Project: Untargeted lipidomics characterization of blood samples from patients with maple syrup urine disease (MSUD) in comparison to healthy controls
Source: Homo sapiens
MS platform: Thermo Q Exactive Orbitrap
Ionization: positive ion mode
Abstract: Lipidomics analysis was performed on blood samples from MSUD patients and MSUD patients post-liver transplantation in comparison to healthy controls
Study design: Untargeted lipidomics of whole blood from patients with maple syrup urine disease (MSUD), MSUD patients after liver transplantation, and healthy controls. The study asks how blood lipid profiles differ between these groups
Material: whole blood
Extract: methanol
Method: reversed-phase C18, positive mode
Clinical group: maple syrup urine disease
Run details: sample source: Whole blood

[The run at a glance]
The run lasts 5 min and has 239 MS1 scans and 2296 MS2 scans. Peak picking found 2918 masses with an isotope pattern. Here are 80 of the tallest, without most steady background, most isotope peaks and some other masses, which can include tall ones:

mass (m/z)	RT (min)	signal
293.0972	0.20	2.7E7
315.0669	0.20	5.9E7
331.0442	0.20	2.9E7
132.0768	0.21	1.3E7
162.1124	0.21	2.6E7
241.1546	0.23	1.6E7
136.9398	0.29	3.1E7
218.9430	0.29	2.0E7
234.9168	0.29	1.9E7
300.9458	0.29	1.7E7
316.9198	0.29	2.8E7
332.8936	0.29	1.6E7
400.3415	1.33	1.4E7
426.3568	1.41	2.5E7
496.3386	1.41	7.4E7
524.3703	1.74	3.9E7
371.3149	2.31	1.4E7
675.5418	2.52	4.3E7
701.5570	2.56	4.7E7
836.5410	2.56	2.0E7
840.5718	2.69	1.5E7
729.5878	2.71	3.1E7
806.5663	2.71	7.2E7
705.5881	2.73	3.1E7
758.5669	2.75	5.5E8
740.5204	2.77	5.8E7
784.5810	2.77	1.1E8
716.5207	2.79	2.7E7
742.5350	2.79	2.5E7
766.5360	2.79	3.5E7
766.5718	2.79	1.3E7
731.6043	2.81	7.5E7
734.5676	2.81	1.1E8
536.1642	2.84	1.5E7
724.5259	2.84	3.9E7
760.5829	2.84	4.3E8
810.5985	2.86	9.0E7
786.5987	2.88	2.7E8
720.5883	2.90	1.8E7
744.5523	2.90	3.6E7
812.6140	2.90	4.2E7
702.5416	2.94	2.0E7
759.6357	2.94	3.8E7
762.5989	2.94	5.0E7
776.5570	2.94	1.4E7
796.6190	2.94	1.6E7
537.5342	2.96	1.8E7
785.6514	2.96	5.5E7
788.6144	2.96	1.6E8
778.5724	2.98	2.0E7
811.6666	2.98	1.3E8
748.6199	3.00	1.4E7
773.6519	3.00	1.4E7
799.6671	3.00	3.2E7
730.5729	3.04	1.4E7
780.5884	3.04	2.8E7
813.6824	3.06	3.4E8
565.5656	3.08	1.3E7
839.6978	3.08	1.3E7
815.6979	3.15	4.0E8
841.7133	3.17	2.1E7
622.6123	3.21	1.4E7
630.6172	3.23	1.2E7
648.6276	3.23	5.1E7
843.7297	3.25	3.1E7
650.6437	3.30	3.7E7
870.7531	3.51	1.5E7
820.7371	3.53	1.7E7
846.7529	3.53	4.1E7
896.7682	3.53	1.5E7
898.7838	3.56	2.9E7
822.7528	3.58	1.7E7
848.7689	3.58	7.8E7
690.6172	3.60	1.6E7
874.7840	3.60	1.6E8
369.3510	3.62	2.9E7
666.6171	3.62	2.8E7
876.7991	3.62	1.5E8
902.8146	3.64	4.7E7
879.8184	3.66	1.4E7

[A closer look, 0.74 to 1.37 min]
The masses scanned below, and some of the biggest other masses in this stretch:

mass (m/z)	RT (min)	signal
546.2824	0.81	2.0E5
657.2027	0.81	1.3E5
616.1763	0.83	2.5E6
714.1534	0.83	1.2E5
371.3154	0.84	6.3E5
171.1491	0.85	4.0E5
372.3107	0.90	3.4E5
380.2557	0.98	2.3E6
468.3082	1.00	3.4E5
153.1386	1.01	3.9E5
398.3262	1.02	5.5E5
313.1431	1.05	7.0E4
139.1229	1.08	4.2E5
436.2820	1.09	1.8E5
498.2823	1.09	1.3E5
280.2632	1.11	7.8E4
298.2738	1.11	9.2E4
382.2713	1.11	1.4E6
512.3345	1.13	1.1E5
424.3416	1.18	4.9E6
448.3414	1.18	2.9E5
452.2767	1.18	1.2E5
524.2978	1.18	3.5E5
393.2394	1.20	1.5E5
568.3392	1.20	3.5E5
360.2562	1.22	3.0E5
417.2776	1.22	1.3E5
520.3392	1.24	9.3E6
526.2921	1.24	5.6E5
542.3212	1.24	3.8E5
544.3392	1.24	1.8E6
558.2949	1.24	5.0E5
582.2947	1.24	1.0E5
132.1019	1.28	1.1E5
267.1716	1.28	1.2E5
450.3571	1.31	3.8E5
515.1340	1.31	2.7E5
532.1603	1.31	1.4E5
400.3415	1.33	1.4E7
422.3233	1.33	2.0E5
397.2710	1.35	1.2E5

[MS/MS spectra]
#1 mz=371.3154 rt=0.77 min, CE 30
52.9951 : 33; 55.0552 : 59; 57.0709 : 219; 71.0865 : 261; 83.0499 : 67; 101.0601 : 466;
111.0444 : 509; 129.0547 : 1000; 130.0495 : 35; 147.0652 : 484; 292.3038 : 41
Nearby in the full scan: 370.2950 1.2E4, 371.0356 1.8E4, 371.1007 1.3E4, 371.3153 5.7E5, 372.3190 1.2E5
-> Di(2-ethylhexyl) adipate, C22H42O4, [M+H]+, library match (level 2). SMILES O(CC(CC)CCCC)C(=O)CCCCC(=O)OCC(CC)CCCC.
Annotated peaks: 55.0552 C4H7+; 57.0709 C4H9+; 71.0865 C5H11+; 83.0499 C5H7O+; 101.0601 C5H9O2+; 111.0444 C6H7O2+; 129.0547 C6H9O3+; 147.0652 C6H11O4+

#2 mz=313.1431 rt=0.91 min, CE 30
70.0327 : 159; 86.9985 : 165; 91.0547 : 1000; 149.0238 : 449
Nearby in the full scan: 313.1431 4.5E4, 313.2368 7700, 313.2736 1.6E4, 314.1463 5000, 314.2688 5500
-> Benzyl butyl phthalate, CCCCOC(=O)c1ccccc1C(=O)OCc1ccccc1 or a close isomer (C19H20O4, [M+H]+). (p = 0.92). Class: Benzene and substituted derivatives.
Annotated peaks: 91.0547 C7H7+; 149.0238 C8H5O3+

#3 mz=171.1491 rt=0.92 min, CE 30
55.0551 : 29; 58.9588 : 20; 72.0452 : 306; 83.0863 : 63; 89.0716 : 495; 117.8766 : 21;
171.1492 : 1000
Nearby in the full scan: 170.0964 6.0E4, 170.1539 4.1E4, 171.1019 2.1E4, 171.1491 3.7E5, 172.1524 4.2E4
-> Ion C9H19N2O+, likely [M+H]+ of C9H18N2O; structure open. (p = 0.90).
Annotated peaks: 55.0551 C4H7+; 72.0452 C3H6NO+; 83.0863 C6H11+; 89.0716 C3H9N2O+; 171.1492 C9H19N2O+ (precursor)
Structure candidates for C9H18N2O [M+H]+, most likely first: 0.28 3-Cyclohexyl-1,1-dimethylurea, CN(C)C(=O)NC1CCCCC1; 0.72 none of these

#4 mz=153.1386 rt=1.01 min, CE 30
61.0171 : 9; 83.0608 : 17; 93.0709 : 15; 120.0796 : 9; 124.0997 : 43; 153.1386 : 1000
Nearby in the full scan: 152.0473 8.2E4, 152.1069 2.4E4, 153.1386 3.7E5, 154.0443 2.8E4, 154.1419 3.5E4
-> Ion formula C9H17N2+; adduct and structure open. (p = 0.94).
Annotated peaks: 83.0608 C4H7N2+; 93.0709 C7H9+; 153.1386 C9H17N2+ (precursor)

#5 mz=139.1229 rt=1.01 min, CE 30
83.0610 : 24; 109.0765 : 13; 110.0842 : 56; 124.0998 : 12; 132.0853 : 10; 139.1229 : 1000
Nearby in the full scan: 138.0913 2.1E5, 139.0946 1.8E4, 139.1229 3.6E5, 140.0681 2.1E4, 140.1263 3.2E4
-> Ion formula C8H15N2+; adduct and structure open. (p = 1.00).
Annotated peaks: 83.0610 C4H7N2+; 109.0765 C6H9N2+; 139.1229 C8H15N2+ (precursor)

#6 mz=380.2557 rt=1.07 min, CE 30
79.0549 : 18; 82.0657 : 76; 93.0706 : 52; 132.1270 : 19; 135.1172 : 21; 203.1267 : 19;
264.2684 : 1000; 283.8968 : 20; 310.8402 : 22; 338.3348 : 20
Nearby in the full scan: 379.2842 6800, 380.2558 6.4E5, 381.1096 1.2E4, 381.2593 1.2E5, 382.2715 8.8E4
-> C18H38NO5P, seen as [M+H]+: SPBP 18:1;O2.
Annotated peaks: 79.0549 C6H7+; 82.0657 C5H8N+; 93.0706 C7H9+; 135.1172 C10H15+

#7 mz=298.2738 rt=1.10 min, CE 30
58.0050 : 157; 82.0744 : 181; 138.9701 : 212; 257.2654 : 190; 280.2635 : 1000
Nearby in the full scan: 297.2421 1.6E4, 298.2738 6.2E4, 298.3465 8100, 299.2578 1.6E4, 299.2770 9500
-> Ion formula C18H36NO2+; adduct and structure open. (p = 0.97).
Annotated peaks: 280.2635 C18H34NO+

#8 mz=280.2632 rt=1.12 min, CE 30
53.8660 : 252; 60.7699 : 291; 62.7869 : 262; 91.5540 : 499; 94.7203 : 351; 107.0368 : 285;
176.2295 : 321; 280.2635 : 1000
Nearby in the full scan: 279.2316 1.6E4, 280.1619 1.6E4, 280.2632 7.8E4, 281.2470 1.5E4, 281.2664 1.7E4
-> Ion formula C18H34NO+; adduct and structure open. This ion alone may not settle the call. Much of the strong signal is not assigned to this ion.

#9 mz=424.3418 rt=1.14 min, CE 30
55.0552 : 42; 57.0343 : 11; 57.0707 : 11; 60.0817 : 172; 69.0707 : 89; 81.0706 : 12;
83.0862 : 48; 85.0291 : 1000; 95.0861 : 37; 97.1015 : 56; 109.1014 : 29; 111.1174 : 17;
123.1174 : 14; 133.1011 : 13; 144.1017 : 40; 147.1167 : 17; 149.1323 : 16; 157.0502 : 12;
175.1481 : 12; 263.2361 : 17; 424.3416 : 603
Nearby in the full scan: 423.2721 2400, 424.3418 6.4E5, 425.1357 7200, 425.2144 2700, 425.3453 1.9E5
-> Ion formula C25H46NO4+; adduct and structure open. (p = 1.00).
Annotated peaks: 55.0552 C4H7+; 60.0817 C3H10N+; 69.0707 C5H9+; 83.0862 C6H11+; 85.0291 C4H5O2+; 97.1015 C7H13+; 144.1017 C7H14NO2+; 424.3416 C25H46NO4+ (precursor)

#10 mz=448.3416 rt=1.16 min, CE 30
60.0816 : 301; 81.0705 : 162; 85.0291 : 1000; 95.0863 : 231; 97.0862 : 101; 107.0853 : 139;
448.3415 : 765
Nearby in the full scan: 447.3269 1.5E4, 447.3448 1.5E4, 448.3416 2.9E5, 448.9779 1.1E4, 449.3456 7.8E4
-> Level 3: C27H45NO4 | [M+H]+ | CAR 20:4 or isomer.
Annotated peaks: 60.0816 C3H10N+; 81.0705 C6H9+; 85.0291 C4H5O2+; 95.0863 C7H11+; 107.0853 C8H11+; 448.3415 C27H46NO4+ (precursor)

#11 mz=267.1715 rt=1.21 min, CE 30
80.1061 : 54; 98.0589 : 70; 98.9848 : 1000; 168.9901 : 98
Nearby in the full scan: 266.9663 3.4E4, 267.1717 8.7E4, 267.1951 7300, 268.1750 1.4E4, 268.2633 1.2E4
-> Ion formula C12H28O4P+; adduct and structure open. (p = 1.00).
Annotated peaks: 98.9848 H4O4P+
Structure candidates for C12H27O4P [M+H]+, most likely first: 0.28 Tributyl phosphate, CCCCOP(=O)(OCCCC)OCCCC; 0.06 Triisobutyl phosphate, CC(C)COP(=O)(OCC(C)C)OCC(C)C; 0.66 none of these

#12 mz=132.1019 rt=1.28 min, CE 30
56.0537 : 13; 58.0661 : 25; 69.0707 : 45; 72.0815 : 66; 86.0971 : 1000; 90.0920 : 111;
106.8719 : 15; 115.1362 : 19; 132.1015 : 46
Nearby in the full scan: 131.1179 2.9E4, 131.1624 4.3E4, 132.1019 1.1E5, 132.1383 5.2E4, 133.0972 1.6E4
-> Ion C6H14NO2+, likely [M+H]+ of C6H13NO2; structure open. (p = 1.00).
Annotated peaks: 69.0707 C5H9+; 72.0815 C4H10N+; 86.0971 C5H12N+; 90.0920 C4H12NO+; 132.1015 C6H14NO2+ (precursor)
Structure candidates for C6H13NO2 [M+H]+, most likely first: 0.27 Leucine, CC(C)CC(N)C(=O)O; 0.15 Isoleucine, CCC(C)C(N)C(=O)O; 0.58 none of these

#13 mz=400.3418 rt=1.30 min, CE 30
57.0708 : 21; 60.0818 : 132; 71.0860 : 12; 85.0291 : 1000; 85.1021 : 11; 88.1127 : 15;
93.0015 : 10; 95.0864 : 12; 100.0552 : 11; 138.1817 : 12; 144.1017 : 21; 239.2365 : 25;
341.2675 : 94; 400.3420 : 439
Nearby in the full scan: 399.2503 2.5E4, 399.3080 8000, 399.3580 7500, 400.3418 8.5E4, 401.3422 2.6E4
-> Ion formula C23H46NO4+; adduct and structure open. (p = 1.00). Class: Fatty Acyls.
Annotated peaks: 60.0818 C3H10N+; 85.0291 C4H5O2+; 400.3420 C23H46NO4+ (precursor)

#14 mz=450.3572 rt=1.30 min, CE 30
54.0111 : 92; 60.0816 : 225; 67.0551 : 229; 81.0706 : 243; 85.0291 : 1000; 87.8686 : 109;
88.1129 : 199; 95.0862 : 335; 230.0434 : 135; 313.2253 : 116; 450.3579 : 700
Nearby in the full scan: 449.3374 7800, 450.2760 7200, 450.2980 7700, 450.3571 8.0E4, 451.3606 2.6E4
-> Ion formula C27H48NO4+; adduct and structure open. (p = 1.00). Class: Fatty Acyls.
Annotated peaks: 60.0816 C3H10N+; 67.0551 C5H7+; 81.0706 C6H9+; 85.0291 C4H5O2+; 88.1129 C5H14N+; 95.0862 C7H11+; 450.3579 C27H48NO4+ (precursor)

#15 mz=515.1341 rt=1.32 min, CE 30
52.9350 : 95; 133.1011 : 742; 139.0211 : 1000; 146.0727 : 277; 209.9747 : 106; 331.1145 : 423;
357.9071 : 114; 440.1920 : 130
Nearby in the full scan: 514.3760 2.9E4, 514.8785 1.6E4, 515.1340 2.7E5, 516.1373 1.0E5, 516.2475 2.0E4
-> [M+H]+ of C30H26O4S2; best candidate, uncertain: Cc1ccc(S(=O)(=O)C(C)(C)C(=O)c2ccc(Sc3ccc(C(=O)c4ccccc4)cc3)cc2)cc1. (p = 0.66).
Annotated peaks: 133.1011 C10H13+; 139.0211 C7H7OS+; 146.0727 C10H10O+•; 331.1145 C25H15O+
Structure candidates for C30H26O4S2 [M+H]+, most likely first: 0.66 Cc1ccc(S(=O)(=O)C(C)(C)C(=O)c2ccc(Sc3ccc(C(=O)c4ccccc4)cc3)cc2)cc1; 0.03 Cc1ccc(S(=O)(=O)C(c2ccc(Sc3ccc(C(=O)c4ccccc4)cc3)cc2)C(C)C=O)cc1; 0.31 none of these

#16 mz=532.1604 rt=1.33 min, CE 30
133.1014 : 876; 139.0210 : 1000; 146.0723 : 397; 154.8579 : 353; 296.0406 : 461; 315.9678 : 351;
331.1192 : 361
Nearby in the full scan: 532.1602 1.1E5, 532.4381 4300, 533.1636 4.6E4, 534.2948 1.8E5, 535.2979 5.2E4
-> Elutes with scan 15, and the two masses fit one molecule, C30H26O4S2, as [M+H]+ there and [M+NH4]+ here. That would make the ion C30H30NO4S2+.
Annotated peaks: 133.1014 C10H13+; 139.0210 C7H7OS+; 146.0723 C10H10O+•; 331.1192 C19H23OS2+

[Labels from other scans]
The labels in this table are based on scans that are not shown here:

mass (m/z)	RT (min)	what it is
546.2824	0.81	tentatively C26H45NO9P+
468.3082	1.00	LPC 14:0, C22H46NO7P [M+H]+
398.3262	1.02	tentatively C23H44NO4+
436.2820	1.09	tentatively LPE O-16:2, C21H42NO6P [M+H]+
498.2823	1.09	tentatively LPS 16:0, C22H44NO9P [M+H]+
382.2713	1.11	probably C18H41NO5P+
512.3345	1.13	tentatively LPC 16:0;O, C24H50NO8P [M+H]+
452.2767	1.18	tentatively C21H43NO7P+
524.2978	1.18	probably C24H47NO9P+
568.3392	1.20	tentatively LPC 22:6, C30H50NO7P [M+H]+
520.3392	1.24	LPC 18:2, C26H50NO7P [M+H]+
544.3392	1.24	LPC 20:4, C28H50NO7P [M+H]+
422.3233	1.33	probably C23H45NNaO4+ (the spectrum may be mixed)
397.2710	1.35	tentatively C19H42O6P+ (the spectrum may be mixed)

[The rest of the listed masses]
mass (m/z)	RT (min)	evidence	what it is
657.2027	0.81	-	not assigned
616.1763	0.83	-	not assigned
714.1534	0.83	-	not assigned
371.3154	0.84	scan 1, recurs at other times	putatively Di(2-ethylhexyl) adipate, C22H42O4 [M+H]+, usually a lab contaminant (perhaps background, or a peak's tail)
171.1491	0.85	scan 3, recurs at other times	probably C9H18N2O [M+H]+ (perhaps background, or a peak's tail)
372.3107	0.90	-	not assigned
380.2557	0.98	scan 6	putatively SPBP 18:1;O2, C18H38NO5P [M+H]+
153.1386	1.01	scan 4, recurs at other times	C9H17N2+ (perhaps background, or a peak's tail)
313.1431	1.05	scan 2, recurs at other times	Benzyl butyl phthalate or an isomer, C19H20O4 [M+H]+, usually a lab contaminant (perhaps background, or a peak's tail)
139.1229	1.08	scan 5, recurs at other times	C8H15N2+ (perhaps background, or a peak's tail)
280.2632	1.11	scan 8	probably C18H34NO+ (the spectrum may be mixed)
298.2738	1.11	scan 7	C18H36NO2+
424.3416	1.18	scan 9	C25H46NO4+
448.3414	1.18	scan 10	tentatively CAR 20:4 or an isomer, C27H45NO4 [M+H]+
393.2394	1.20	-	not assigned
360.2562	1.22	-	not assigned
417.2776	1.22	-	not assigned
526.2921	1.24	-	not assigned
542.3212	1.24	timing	probably [M+Na]+ of the molecule that gives 520.3392 (LPC 18:2)
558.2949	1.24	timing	probably [M+K]+ of the molecule that gives 520.3392 (LPC 18:2)
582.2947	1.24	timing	probably [M+K]+ of the molecule that gives 544.3392 (LPC 20:4)
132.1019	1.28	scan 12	probably C6H13NO2 [M+H]+
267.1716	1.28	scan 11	C12H28O4P+
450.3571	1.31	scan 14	C27H48NO4+
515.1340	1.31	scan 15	tentatively Cc1ccc(S(=O)(=O)C(C)(C)C(=O)c2ccc(Sc3ccc(C(=O)c4ccccc4)cc3)cc2)cc1, C30H26O4S2 [M+H]+
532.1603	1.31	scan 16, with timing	probably [M+NH4]+ of the molecule that gives 515.1340 (C30H26O4S2)
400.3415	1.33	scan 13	C23H46NO4+

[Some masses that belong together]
- At 1.24 min, 3 masses probably come from one molecule, LPC 18:2 (C26H50NO7P): 520.3392 [M+H]+, 542.3212 [M+Na]+ and 558.2949 [M+K]+.
- At 1.24 min, 2 masses probably come from one molecule, LPC 20:4 (C28H50NO7P): 544.3392 [M+H]+ and 582.2947 [M+K]+.
- At 1.31 min, 2 masses probably come from one molecule, tentatively Cc1ccc(S(=O)(=O)C(C)(C)C(=O)c2ccc(Sc3ccc(C(=O)c4ccccc4)cc3)cc2)cc1 (C30H26O4S2): 515.1340 [M+H]+ and 532.1603 [M+NH4]+.